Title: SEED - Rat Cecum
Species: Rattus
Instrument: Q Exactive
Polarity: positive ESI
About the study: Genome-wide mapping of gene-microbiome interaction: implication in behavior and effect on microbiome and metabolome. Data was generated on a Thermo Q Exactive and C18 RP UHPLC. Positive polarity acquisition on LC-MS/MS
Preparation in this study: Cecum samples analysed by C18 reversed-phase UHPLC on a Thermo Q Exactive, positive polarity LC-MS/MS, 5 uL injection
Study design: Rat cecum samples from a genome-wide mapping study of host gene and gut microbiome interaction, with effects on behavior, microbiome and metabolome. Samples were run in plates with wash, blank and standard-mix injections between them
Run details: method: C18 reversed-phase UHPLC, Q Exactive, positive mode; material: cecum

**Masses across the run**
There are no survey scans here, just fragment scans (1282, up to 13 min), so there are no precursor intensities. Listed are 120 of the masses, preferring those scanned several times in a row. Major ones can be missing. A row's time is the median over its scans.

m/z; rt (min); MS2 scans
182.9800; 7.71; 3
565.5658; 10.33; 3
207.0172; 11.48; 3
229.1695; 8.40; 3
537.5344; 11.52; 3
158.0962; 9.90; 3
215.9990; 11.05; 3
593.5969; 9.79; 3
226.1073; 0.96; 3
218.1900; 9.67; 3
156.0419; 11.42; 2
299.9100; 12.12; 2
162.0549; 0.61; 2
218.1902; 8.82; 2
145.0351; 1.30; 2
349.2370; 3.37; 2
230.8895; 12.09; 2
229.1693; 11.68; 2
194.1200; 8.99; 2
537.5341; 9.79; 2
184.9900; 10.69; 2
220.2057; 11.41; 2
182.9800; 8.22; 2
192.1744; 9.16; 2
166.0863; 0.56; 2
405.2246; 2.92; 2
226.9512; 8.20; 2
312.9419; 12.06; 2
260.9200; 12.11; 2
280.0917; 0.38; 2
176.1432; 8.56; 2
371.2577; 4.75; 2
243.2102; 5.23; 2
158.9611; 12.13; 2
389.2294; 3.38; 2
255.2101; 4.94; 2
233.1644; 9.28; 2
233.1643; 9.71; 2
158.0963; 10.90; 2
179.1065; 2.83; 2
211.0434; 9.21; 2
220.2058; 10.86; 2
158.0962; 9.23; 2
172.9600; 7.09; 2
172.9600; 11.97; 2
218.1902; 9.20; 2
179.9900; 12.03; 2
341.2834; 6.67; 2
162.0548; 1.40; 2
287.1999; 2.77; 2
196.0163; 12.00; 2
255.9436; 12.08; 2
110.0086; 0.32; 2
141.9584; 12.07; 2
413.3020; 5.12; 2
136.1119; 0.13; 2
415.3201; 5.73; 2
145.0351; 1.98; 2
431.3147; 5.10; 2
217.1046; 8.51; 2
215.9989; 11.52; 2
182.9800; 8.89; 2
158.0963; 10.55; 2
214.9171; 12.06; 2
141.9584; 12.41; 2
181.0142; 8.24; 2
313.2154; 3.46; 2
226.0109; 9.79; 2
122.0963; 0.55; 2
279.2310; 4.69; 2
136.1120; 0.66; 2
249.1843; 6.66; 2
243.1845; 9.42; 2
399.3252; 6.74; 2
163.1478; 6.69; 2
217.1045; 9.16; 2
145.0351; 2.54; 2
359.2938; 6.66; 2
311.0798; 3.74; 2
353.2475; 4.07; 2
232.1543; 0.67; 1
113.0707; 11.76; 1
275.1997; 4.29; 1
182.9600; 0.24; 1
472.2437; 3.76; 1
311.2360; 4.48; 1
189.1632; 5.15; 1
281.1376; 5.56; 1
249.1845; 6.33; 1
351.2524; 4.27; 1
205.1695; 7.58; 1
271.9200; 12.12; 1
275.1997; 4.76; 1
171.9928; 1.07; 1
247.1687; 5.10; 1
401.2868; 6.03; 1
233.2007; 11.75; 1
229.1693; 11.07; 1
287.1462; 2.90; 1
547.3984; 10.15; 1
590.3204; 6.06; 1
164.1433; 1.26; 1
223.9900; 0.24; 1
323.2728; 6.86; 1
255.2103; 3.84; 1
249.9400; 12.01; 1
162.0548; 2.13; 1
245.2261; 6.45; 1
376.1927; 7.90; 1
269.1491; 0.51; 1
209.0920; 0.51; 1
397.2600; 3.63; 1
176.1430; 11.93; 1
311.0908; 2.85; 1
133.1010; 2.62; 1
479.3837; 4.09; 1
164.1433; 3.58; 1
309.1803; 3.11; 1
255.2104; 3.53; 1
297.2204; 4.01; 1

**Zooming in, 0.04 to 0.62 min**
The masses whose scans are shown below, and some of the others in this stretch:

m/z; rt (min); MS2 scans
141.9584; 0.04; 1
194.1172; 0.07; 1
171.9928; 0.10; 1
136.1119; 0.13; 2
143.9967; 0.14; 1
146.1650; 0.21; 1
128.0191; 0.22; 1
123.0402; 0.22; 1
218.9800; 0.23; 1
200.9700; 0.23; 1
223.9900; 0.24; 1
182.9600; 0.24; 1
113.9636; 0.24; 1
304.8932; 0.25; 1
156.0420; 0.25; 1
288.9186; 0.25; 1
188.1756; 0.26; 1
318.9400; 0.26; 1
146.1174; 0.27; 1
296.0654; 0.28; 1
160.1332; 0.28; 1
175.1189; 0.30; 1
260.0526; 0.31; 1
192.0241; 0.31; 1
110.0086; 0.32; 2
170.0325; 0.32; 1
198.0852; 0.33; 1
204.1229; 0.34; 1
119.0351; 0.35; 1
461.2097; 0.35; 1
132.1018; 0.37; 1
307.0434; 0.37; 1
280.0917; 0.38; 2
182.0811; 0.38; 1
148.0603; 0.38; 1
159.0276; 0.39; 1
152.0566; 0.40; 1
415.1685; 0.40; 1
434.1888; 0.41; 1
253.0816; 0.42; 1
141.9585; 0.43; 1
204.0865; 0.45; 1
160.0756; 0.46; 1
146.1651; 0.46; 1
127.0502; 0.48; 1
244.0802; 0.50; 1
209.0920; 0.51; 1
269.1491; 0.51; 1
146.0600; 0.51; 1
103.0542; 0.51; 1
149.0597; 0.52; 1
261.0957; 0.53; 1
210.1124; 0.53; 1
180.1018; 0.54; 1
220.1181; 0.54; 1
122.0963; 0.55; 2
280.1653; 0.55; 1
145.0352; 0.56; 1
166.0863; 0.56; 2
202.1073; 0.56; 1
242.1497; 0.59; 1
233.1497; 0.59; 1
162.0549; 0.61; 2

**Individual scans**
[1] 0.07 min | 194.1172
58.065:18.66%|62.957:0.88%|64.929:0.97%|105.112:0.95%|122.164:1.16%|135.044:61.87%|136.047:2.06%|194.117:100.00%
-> Composition C11H16NO2+; not identified further. Confidence 1.00.
Peaks:
  194.117 C11H16NO2+ (precursor)
  135.044 C8H7O2+ (loss of C3H9N)
  58.065 C3H8N+

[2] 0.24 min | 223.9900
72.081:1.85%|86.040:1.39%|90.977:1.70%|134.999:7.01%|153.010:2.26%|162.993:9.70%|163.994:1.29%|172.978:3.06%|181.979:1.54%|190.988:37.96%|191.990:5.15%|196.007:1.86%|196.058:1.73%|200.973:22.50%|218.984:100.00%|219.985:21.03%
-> Likely metal adduct ion. Confidence 0.58.

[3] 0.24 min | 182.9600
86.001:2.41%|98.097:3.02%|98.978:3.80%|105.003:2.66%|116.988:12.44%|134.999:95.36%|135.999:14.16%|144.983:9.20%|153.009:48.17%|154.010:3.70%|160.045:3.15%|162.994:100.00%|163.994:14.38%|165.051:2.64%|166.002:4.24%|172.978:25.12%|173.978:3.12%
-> Likely calcium adduct ion: CaC6H2NO2Na+. Confidence 0.59.

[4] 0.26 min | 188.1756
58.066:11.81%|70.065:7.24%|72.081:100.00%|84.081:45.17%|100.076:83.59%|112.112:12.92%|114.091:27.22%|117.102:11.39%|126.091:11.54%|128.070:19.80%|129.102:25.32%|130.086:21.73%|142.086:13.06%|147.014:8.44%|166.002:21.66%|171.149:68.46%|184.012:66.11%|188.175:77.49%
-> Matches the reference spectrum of N1-Acetylspermidine. Formula C9H21N3O, ion [M+H]+, structure CC(=O)NCCCNCCCCN. (Organic acids and derivatives > Carboximidic acids and derivatives).
Peaks:
  188.175 C9H22N3O+ (precursor)
  171.149 C9H19N2O+ (loss of NH3)
  129.102 C6H13N2O+ (loss of C3H9N)
  117.102 C5H13N2O+ (loss of C4H9N)
  114.091 C6H12NO+ (loss of C3H10N2)
  112.112 C7H14N+ (loss of C2H8N2O)
  100.076 C5H10NO+ (loss of C4H12N2)
  84.081 C5H10N+
  72.081 C4H10N+
  70.065 C4H8N+
  58.066 C3H8N+

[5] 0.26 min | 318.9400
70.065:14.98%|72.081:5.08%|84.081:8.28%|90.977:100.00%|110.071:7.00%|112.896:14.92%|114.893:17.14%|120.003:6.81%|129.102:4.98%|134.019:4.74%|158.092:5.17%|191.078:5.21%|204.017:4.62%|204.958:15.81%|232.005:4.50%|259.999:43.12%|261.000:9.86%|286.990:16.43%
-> Low-mass fragments fit 110.071 C5H8N3+, 84.081 C5H10N+, 72.081 C4H10N+, 70.065 C4H8N+.

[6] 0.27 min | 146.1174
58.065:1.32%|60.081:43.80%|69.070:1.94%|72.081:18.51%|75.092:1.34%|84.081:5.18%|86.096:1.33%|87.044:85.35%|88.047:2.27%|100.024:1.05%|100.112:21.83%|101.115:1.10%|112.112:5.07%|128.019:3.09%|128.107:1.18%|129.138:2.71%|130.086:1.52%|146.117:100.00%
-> Composition C7H16NO2+; not identified further. Confidence 1.00.
Peaks:
  146.117 C7H16NO2+ (precursor)
  100.112 C6H14N+ (loss of CH2O2)
  87.044 C4H7O2+ (loss of C3H9N)
  84.081 C5H10N+ (loss of C2H6O2)
  72.081 C4H10N+ (loss of C3H6O2)
  60.081 C3H10N+ (loss of C4H6O2)

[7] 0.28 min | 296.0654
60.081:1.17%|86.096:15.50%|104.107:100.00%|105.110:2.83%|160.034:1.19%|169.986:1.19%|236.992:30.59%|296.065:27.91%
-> [M+K]+ of C8H20NO6P: Glycero-3-phosphocholine, C[N+](C)(C)CCOP(=O)([O-])OCC(O)CO. Confidence 0.95.
Peaks:
  296.065 C8H20KNO6P+ (precursor)
  236.992 C5H11KO6P+ (loss of C3H9N)
  104.107 C5H14NO+ choline
  86.096 C5H12N+
Structure candidates for C8H20NO6P [M+K]+, most likely first:
  Glycero-3-phosphocholine, C[N+](C)(C)CCOP(=O)([O-])OCC(O)CO 95%
  not listed 5%

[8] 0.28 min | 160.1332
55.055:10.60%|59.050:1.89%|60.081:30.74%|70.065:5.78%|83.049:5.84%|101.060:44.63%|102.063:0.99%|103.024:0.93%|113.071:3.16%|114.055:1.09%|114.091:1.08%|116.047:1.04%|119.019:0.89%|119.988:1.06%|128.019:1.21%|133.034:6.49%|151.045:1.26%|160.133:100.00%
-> Composition C8H18NO2+; not identified further. Confidence 1.00.
Peaks:
  160.133 C8H18NO2+ (precursor)
  101.060 C5H9O2+ (loss of C3H9N)
  83.049 C5H7O+
  70.065 C4H8N+ (loss of C4H10O2)
  60.081 C3H10N+
  59.050 C3H7O+
  55.055 C4H7+

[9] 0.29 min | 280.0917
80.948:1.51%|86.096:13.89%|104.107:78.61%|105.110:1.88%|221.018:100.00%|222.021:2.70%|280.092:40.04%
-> [M+Na]+ of C8H20NO6P: Glycero-3-phosphocholine, C[N+](C)(C)CCOP(=O)([O-])OCC(O)CO. Confidence 0.98. Likely class: Glycerophospholipids.
Peaks:
  280.092 C8H20NNaO6P+ (precursor)
  221.018 C5H11NaO6P+ (loss of C3H9N)
  104.107 C5H14NO+ choline
  86.096 C5H12N+
Structure candidates for C8H20NO6P [M+Na]+, most likely first:
  Glycero-3-phosphocholine, C[N+](C)(C)CCOP(=O)([O-])OCC(O)CO 98%
  not listed 2%

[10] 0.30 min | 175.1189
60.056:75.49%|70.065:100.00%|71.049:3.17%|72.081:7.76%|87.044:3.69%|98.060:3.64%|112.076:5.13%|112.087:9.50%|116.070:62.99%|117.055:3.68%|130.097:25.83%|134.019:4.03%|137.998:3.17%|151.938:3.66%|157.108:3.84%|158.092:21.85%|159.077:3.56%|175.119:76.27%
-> [M+H]+ of Arginine (C6H14N4O2); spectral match. NC(=N)NCCCC(N)C(=O)O.
Peaks:
  175.119 C6H15N4O2+ (precursor)
  158.092 C6H12N3O2+ (loss of NH3)
  157.108 C6H13N4O+ (loss of H2O)
  130.097 C5H12N3O+ (loss of CH3NO)
  116.070 C5H10NO2+ (loss of CH5N3)
  112.087 C5H10N3+ (loss of CH5NO2)
  98.060 C5H8NO+ (loss of CH7N3O)
  72.081 C4H10N+
  71.049 C4H7O+
  70.065 C4H8N+

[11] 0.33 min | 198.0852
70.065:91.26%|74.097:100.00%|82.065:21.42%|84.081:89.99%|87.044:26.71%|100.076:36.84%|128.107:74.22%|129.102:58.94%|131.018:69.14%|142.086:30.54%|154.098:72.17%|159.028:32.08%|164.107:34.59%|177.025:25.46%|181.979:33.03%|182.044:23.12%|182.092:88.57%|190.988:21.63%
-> Composition C6H13N3NaO3+; not identified further. This scan alone may not settle the call. Some main peaks are unassigned, so the spectrum may be mixed.

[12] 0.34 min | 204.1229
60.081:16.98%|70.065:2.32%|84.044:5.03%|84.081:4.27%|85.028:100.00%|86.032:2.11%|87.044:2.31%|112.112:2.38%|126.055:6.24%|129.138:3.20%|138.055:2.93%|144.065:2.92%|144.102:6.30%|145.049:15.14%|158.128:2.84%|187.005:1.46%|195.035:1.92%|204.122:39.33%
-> Composition C9H18NO4+; not identified further. Confidence 1.00.
Peaks:
  204.122 C9H18NO4+ (precursor)
  145.049 C6H9O4+ (loss of C3H9N)
  144.102 C7H14NO2+ (loss of C2H4O2)
  126.055 C6H8NO2+
  85.028 C4H5O2+
  84.081 C5H10N+
  84.044 C4H6NO+
  60.081 C3H10N+

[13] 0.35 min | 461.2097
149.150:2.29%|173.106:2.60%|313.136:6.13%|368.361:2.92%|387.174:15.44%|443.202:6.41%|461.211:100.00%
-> Tentative composition C18H34N2NaO10+. Another ion of the same compound would help confirm this. Confidence 0.58.
Peaks:
  461.211 C18H34N2NaO10+ (precursor)
  387.174 C15H28N2NaO8+ (loss of C3H6O2)
  313.136 C12H22N2NaO6+

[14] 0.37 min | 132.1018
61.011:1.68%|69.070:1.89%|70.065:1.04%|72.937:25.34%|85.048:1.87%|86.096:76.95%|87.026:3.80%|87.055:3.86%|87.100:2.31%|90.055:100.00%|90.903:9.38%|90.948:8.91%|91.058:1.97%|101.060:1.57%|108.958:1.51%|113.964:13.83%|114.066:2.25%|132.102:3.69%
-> C6H14NO2+; most likely C6H13NO2 as [M+H]+. No structure assigned. Confidence 0.99. Likely class: Carboxylic acids and derivatives.
Peaks:
  132.102 C6H14NO2+ (precursor)
  90.055 C3H8NO2+ (loss of C3H6)
  86.096 C5H12N+ (loss of CH2O2)
Structure candidates for C6H13NO2 [M+H]+, most likely first:
  2-(propan-2-ylamino)propanoic acid, CC(C)NC(C)C(=O)O 26%
  Leucine, CC(C)CC(N)C(=O)O 7%
  not listed 67%

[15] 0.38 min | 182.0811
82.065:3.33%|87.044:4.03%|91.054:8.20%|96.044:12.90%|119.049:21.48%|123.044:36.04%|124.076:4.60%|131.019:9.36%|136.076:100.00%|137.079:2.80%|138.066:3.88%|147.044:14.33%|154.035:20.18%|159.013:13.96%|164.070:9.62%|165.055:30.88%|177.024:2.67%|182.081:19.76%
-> Tentative: Tyrosine (C9H11NO3, [M+H]+), NC(Cc1ccc(O)cc1)C(=O)O, or a close isomer. (Organic acids and derivatives / Carboxylic acids and derivatives).
Peaks:
  182.081 C9H12NO3+ (precursor)
  165.055 C9H9O3+ (loss of NH3)
  147.044 C9H7O2+ (loss of H2O + NH3)
  136.076 C8H10NO+ (loss of CH2O2)
  123.044 C7H7O2+ (loss of C2H5NO)
  119.049 C8H7O+ (loss of CH5NO2)
  91.054 C7H7+ (loss of C2H5NO3)

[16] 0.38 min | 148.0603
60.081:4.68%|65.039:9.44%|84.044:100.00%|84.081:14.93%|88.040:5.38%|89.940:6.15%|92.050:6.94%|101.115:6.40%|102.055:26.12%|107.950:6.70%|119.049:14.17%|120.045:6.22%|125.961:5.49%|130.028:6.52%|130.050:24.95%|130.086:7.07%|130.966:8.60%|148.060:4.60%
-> [M+H]+ of C5H9NO4: glutamic acid, NC(CCC(=O)O)C(=O)O. Confidence 0.91. Likely class: Carboxylic acids and derivatives.
Peaks:
  148.060 C5H10NO4+ (precursor)
  130.050 C5H8NO3+ (loss of H2O)
  102.055 C4H8NO2+ (loss of CH2O2)
  88.040 C3H6NO2+ (loss of C2H4O2)
  84.044 C4H6NO+ (loss of CH2O2 + H2O)
  60.081 C3H10N+ (loss of C2O4)
Structure candidates for C5H9NO4 [M+H]+, most likely first:
  glutamic acid, NC(CCC(=O)O)C(=O)O 91%
  not listed 9%

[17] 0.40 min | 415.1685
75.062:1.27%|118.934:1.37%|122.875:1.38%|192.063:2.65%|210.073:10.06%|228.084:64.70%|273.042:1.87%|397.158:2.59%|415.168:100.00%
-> C16H28N2NaO9+; most likely C16H28N2O9 as [M+Na]+. No structure assigned. Confidence 0.98. Likely class: Organooxygen compounds.
Peaks:
  415.168 C16H28N2NaO9+ (precursor)
  397.158 C16H26N2NaO8+ (loss of H2O)
  228.084 C8H15NNaO5+
  210.073 C8H13NNaO4+
  192.063 C8H11NNaO3+
Structure candidates for C16H28N2O9 [M+Na]+, most likely first:
  alpha-FucpNAc-(1->3)-FucpNAc, CC(=O)NC1C(OC2C(O)C(C)OC(O)C2NC(C)=O)OC(C)C(O)C1O 24%
  CC(=O)NC1C(C)OC(OC2C(O)C(O)OC(C)C2NC(C)=O)C(O)C1O 7%
  CC(=O)NC1CC(O)C(CO)OC1OC1C(CO)OCC(NC(C)=O)C1O 3%
  not listed 66%

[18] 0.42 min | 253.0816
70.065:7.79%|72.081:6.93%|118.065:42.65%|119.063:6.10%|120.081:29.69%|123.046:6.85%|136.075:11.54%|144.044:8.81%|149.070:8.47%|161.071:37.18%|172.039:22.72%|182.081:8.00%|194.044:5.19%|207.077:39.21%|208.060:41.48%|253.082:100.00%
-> C11H13N2O5+; most likely C11H12N2O5 as [M+H]+. No structure assigned. Confidence 0.77.
Peaks:
  253.082 C11H13N2O5+ (precursor)
  208.060 C10H10NO4+ (loss of CH3NO)
  207.077 C10H11N2O3+ (loss of CH2O2)
  194.044 C9H8NO4+ (loss of C2H5NO)
  182.081 C9H12NO3+ (loss of C2HNO2)
  172.039 C10H6NO2+
  161.071 C9H9N2O+ (loss of C2H4O4)
  149.070 C8H9N2O+
  144.044 C9H6NO+
  136.075 C8H10NO+
  120.081 C8H10N+
  118.065 C8H8N+
  70.065 C4H8N+

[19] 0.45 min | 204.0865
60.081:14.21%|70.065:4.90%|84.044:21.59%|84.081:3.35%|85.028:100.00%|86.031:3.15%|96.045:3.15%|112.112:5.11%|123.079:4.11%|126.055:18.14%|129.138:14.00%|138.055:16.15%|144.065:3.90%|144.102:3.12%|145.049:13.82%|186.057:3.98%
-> Composition C8H14NO5+; not identified further. Confidence 0.99.
Peaks:
  145.049 C6H9O4+ (loss of C2H5NO)
  138.055 C7H8NO2+
  126.055 C6H8NO2+ (loss of C2H6O3)
  85.028 C4H5O2+
  84.044 C4H6NO+
  70.065 C4H8N+
  60.081 C3H10N+

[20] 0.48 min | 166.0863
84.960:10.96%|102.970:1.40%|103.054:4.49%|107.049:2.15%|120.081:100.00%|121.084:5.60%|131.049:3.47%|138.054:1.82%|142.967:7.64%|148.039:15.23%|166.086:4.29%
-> Composition C9H12NO2+; not identified further. Confidence 1.00. Likely class: Carboxylic acids and derivatives.
Peaks:
  166.086 C9H12NO2+ (precursor)
  120.081 C8H10N+ (loss of CH2O2)
  103.054 C8H7+ (loss of CH5NO2)

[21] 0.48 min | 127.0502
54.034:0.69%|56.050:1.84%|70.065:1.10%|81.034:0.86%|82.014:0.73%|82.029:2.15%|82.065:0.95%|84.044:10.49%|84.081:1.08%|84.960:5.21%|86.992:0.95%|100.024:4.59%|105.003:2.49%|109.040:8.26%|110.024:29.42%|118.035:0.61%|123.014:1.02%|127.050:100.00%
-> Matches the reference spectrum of Thymine. Formula C5H6N2O2, ion [M+H]+, structure Cc1cnc(O)nc1O.
Peaks:
  127.050 C5H7N2O2+ (precursor)
  110.024 C5H4NO2+ (loss of NH3)
  109.040 C5H5N2O+ (loss of H2O)
  84.044 C4H6NO+ (loss of HNCO)
  82.029 C4H4NO+ (loss of CH3NO)
  56.050 C3H6N+ (loss of C2HNO2)
  54.034 C3H4N+ (loss of C2H3NO2)

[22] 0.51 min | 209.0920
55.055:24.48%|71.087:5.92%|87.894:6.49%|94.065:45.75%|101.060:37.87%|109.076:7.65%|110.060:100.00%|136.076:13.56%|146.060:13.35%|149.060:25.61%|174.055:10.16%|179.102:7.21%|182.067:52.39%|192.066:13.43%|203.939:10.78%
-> [M+H]+ of C10H12N2O3: Kynurenine, Nc1ccccc1C(=O)CC(N)C(=O)O. Confidence 0.90. Likely class: Organooxygen compounds.
Peaks:
  192.066 C10H10NO3+ (loss of NH3)
  174.055 C10H8NO2+ (loss of H2O + NH3)
  149.060 C9H9O2+ (loss of CH4N2O)
  146.060 C9H8NO+ (loss of CH5NO2)
  136.076 C8H10NO+ (loss of C2H3NO2)
  110.060 C6H8NO+ (loss of C4H5NO2)
  109.076 C6H9N2+
  101.060 C5H9O2+
  94.065 C6H8N+
  55.055 C4H7+
Structure candidates for C10H12N2O3 [M+H]+, most likely first:
  Kynurenine, Nc1ccccc1C(=O)CC(N)C(=O)O 90%
  not listed 10%

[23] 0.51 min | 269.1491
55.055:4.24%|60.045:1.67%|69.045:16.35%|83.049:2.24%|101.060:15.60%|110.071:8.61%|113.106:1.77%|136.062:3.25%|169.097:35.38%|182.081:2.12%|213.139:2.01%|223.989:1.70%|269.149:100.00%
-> Composition C13H21N2O4+; not identified further. Another ion of the same compound would help confirm this. Confidence 0.93.
Peaks:
  269.149 C13H21N2O4+ (precursor)
  182.081 C9H12NO3+ (loss of C4H9NO)
  169.097 C8H13N2O2+
  101.060 C5H9O2+
  83.049 C5H7O+
  69.045 C3H5N2+
  60.045 C2H6NO+
  55.055 C4H7+

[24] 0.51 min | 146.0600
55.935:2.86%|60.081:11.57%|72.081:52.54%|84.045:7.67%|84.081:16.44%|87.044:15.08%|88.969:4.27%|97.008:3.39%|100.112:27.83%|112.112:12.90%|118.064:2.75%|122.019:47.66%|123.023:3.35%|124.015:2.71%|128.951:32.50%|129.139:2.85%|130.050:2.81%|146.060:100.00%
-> Tentative composition C9H8NO+. Possibly formed in the source. Some main peaks are unassigned, so the spectrum may be mixed.

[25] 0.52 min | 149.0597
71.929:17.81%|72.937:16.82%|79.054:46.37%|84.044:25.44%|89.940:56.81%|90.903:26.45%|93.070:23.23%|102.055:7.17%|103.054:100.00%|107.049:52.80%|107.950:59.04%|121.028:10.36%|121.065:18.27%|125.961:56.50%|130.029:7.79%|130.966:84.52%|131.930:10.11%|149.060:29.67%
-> C9H9O2+; most likely C9H8O2 as [M+H]+. No structure assigned.

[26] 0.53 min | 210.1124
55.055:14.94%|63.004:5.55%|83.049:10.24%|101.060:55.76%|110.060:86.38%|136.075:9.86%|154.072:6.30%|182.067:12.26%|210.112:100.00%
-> Composition C11H16NO3+; not identified further. Confidence 0.99.
Peaks:
  210.112 C11H16NO3+ (precursor)
  136.075 C8H10NO+ (loss of C3H6O2)
  110.060 C6H8NO+
  101.060 C5H9O2+
  83.049 C5H7O+
  55.055 C4H7+
Structure candidates for C11H15NO3 [M+H]+, most likely first:
  5-(4-methyl-2-oxo-1-pyridinyl)pentanoic acid, Cc1ccn(CCCCC(=O)O)c(=O)c1 6%
  5-(3-methyl-2-oxo-1-pyridinyl)pentanoic acid, Cc1cccn(CCCCC(=O)O)c1=O 4%
  not listed 90%

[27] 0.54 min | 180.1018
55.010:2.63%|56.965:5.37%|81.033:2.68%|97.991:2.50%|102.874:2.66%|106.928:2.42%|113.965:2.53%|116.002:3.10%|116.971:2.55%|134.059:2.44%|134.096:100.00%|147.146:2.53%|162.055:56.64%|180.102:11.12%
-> C10H14NO2+; most likely C10H13NO2 as [M+H]+. No structure assigned. Confidence 0.93.
Peaks:
  180.102 C10H14NO2+ (precursor)
  134.096 C9H12N+ (loss of CH2O2)
Structure candidates for C10H13NO2 [M+H]+, most likely first:
  CC(N)(Cc1ccccc1)C(=O)O 22%
  3-Methyl-phenylalanine, Cc1cccc(CC(N)C(=O)O)c1 6%
  N-Methylphenylalanine, CNC(Cc1ccccc1)C(=O)O 3%
  not listed 69%

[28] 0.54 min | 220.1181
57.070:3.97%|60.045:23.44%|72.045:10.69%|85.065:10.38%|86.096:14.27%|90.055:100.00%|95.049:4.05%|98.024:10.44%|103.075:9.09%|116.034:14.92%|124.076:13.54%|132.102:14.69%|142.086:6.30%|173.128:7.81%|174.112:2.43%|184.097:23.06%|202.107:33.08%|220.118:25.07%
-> pantothenic acid, C9H17NO5, [M+H]+, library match (level 2). SMILES OC(C(=O)NCCC(=O)O)C(C)(C)CO.
Peaks:
  220.118 C9H18NO5+ (precursor)
  202.107 C9H16NO4+ (loss of H2O)
  184.097 C9H14NO3+ (loss of 2 H2O)
  174.112 C8H16NO3+ (loss of CH2O2)
  142.086 C7H12NO2+ (loss of C2H6O3)
  124.076 C7H10NO+
  116.034 C4H6NO3+
  103.075 C5H11O2+
  98.024 C4H4NO2+
  95.049 C6H7O+
  90.055 C3H8NO2+
  86.096 C5H12N+
  85.065 C5H9O+
  72.045 C3H6NO+
  57.070 C4H9+

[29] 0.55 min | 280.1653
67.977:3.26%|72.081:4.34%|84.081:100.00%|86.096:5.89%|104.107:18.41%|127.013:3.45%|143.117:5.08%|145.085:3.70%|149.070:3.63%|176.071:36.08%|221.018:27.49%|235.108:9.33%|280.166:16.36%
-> Tentative composition C14H22N3O3+. Confidence 0.66.
Peaks:
  280.166 C14H22N3O3+ (precursor)
  235.108 C12H15N2O3+ (loss of C2H7N)
  176.071 C10H10NO2+
  143.117 C7H15N2O+
  104.107 C5H14NO+
  86.096 C5H12N+
  84.081 C5H10N+
  72.081 C4H10N+

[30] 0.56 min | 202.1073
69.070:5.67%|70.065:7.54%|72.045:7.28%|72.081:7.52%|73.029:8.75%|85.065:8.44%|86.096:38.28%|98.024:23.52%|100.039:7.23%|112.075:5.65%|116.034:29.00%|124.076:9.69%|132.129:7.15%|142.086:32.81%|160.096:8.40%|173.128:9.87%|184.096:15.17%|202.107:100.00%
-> Appears at about the same time as scan 28, and the two masses fit one molecule, C9H17NO5, as [M+H]+ there and [M+H-H2O]+ here. The ion is then C9H16NO4+.
Peaks:
  202.107 C9H16NO4+ (precursor)
  184.096 C9H14NO3+ (loss of H2O)
  160.096 C7H14NO3+ (loss of C2H2O)
  142.086 C7H12NO2+ (loss of C2H4O2)
  124.076 C7H10NO+ (loss of C2H6O3)
  116.034 C4H6NO3+ (loss of C5H10O)
  112.075 C6H10NO+ (loss of C3H6O3)
  100.039 C4H6NO2+
  98.024 C4H4NO2+
  86.096 C5H12N+
  85.065 C5H9O+
  73.029 C3H5O2+
  72.081 C4H10N+
  72.045 C3H6NO+
  70.065 C4H8N+
  69.070 C5H9+

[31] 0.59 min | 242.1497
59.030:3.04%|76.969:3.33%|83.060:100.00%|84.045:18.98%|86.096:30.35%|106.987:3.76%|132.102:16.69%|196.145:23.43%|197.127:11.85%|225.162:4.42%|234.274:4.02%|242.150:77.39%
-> Composition C11H20N3O3+; not identified further. Confidence 0.99.
Peaks:
  242.150 C11H20N3O3+ (precursor)
  196.145 C10H18N3O+ (loss of CH2O2)
  132.102 C6H14NO2+
  86.096 C5H12N+
  84.045 C4H6NO+
  83.060 C4H7N2+
Structure candidates, most likely first:
  Gln-Leu, CC(C)CC(NC(=O)C(N)CCC(N)=O)C(=O)O as [M+H-H2O]+ 8%
  CC(C)CC1NC(=O)C(CCC(N)=O)NC1=O as [M+H]+ 6%
  Gln-Ile, CCC(C)C(NC(=O)C(N)CCC(N)=O)C(=O)O as [M+H-H2O]+ 3%
  not listed 83%

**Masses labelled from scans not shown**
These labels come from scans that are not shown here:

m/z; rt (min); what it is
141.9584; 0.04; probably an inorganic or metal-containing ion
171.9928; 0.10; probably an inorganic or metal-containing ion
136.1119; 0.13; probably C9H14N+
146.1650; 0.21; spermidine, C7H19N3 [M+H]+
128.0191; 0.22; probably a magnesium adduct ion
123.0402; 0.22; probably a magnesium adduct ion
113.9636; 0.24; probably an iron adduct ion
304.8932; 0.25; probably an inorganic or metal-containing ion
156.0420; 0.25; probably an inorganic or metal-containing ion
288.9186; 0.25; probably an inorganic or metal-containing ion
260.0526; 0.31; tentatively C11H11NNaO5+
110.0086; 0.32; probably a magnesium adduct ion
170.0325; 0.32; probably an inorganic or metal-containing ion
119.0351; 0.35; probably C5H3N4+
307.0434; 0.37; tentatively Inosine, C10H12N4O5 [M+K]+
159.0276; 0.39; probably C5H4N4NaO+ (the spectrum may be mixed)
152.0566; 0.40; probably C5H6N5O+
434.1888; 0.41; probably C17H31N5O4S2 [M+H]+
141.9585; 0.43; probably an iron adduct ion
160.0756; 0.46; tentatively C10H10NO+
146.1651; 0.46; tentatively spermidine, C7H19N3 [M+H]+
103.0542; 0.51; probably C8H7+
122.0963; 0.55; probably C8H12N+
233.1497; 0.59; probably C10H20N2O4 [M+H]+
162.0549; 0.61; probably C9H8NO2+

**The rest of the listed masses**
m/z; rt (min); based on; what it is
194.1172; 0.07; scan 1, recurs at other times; C11H16NO2+ (perhaps background, or a peak's tail)
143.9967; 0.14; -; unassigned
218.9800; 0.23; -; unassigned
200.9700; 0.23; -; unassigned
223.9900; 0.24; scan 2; probably a metal adduct ion
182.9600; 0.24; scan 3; probably a calcium adduct ion
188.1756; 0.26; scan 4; putatively N1-Acetylspermidine, C9H21N3O [M+H]+
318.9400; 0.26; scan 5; unassigned
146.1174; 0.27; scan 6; C7H16NO2+
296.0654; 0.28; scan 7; Glycero-3-phosphocholine, C8H20NO6P [M+K]+
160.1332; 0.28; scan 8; C8H18NO2+
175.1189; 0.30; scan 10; putatively Arginine, C6H14N4O2 [M+H]+
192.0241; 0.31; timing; probably [M+2Na-H]+ of the molecule that gives 148.0603 (glutamic acid)
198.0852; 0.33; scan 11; probably C6H13N3NaO3+ (the spectrum may be mixed)
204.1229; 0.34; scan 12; C9H18NO4+
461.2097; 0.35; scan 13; tentatively C18H34N2NaO10+
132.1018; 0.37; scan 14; probably C6H13NO2 [M+H]+
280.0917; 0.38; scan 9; Glycero-3-phosphocholine, C8H20NO6P [M+Na]+
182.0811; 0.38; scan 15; tentatively Tyrosine or an isomer, C9H11NO3 [M+H]+
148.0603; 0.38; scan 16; glutamic acid, C5H9NO4 [M+H]+
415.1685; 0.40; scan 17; probably C16H28N2O9 [M+Na]+
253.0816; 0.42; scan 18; probably C11H12N2O5 [M+H]+
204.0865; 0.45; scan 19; C8H14NO5+
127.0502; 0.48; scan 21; putatively Thymine, C5H6N2O2 [M+H]+
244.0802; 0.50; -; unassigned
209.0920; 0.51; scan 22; Kynurenine, C10H12N2O3 [M+H]+
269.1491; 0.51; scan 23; probably C13H21N2O4+
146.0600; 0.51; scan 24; tentatively C9H8NO+ (the spectrum may be mixed)
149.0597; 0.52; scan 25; probably C9H8O2 [M+H]+
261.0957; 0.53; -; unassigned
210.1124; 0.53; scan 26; C11H16NO3+
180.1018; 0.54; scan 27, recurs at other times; probably C10H13NO2 [M+H]+ (perhaps background, or a peak's tail)
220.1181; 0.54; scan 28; putatively pantothenic acid, C9H17NO5 [M+H]+
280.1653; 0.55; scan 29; tentatively C14H22N3O3+
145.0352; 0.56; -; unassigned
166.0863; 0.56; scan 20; C9H12NO2+
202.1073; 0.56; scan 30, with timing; probably [M+H-H2O]+ of the molecule that gives 220.1181 (putatively pantothenic acid)
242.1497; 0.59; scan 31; C11H20N3O3+

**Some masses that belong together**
- At 0.38 min, 2 masses probably come from one molecule, glutamic acid (C5H9NO4): 148.0603 [M+H]+ and 192.0241 [M+2Na-H]+.
- At 0.54 min, 2 masses probably come from one molecule, putatively pantothenic acid (C9H17NO5): 220.1181 [M+H]+ and 202.1073 [M+H-H2O]+.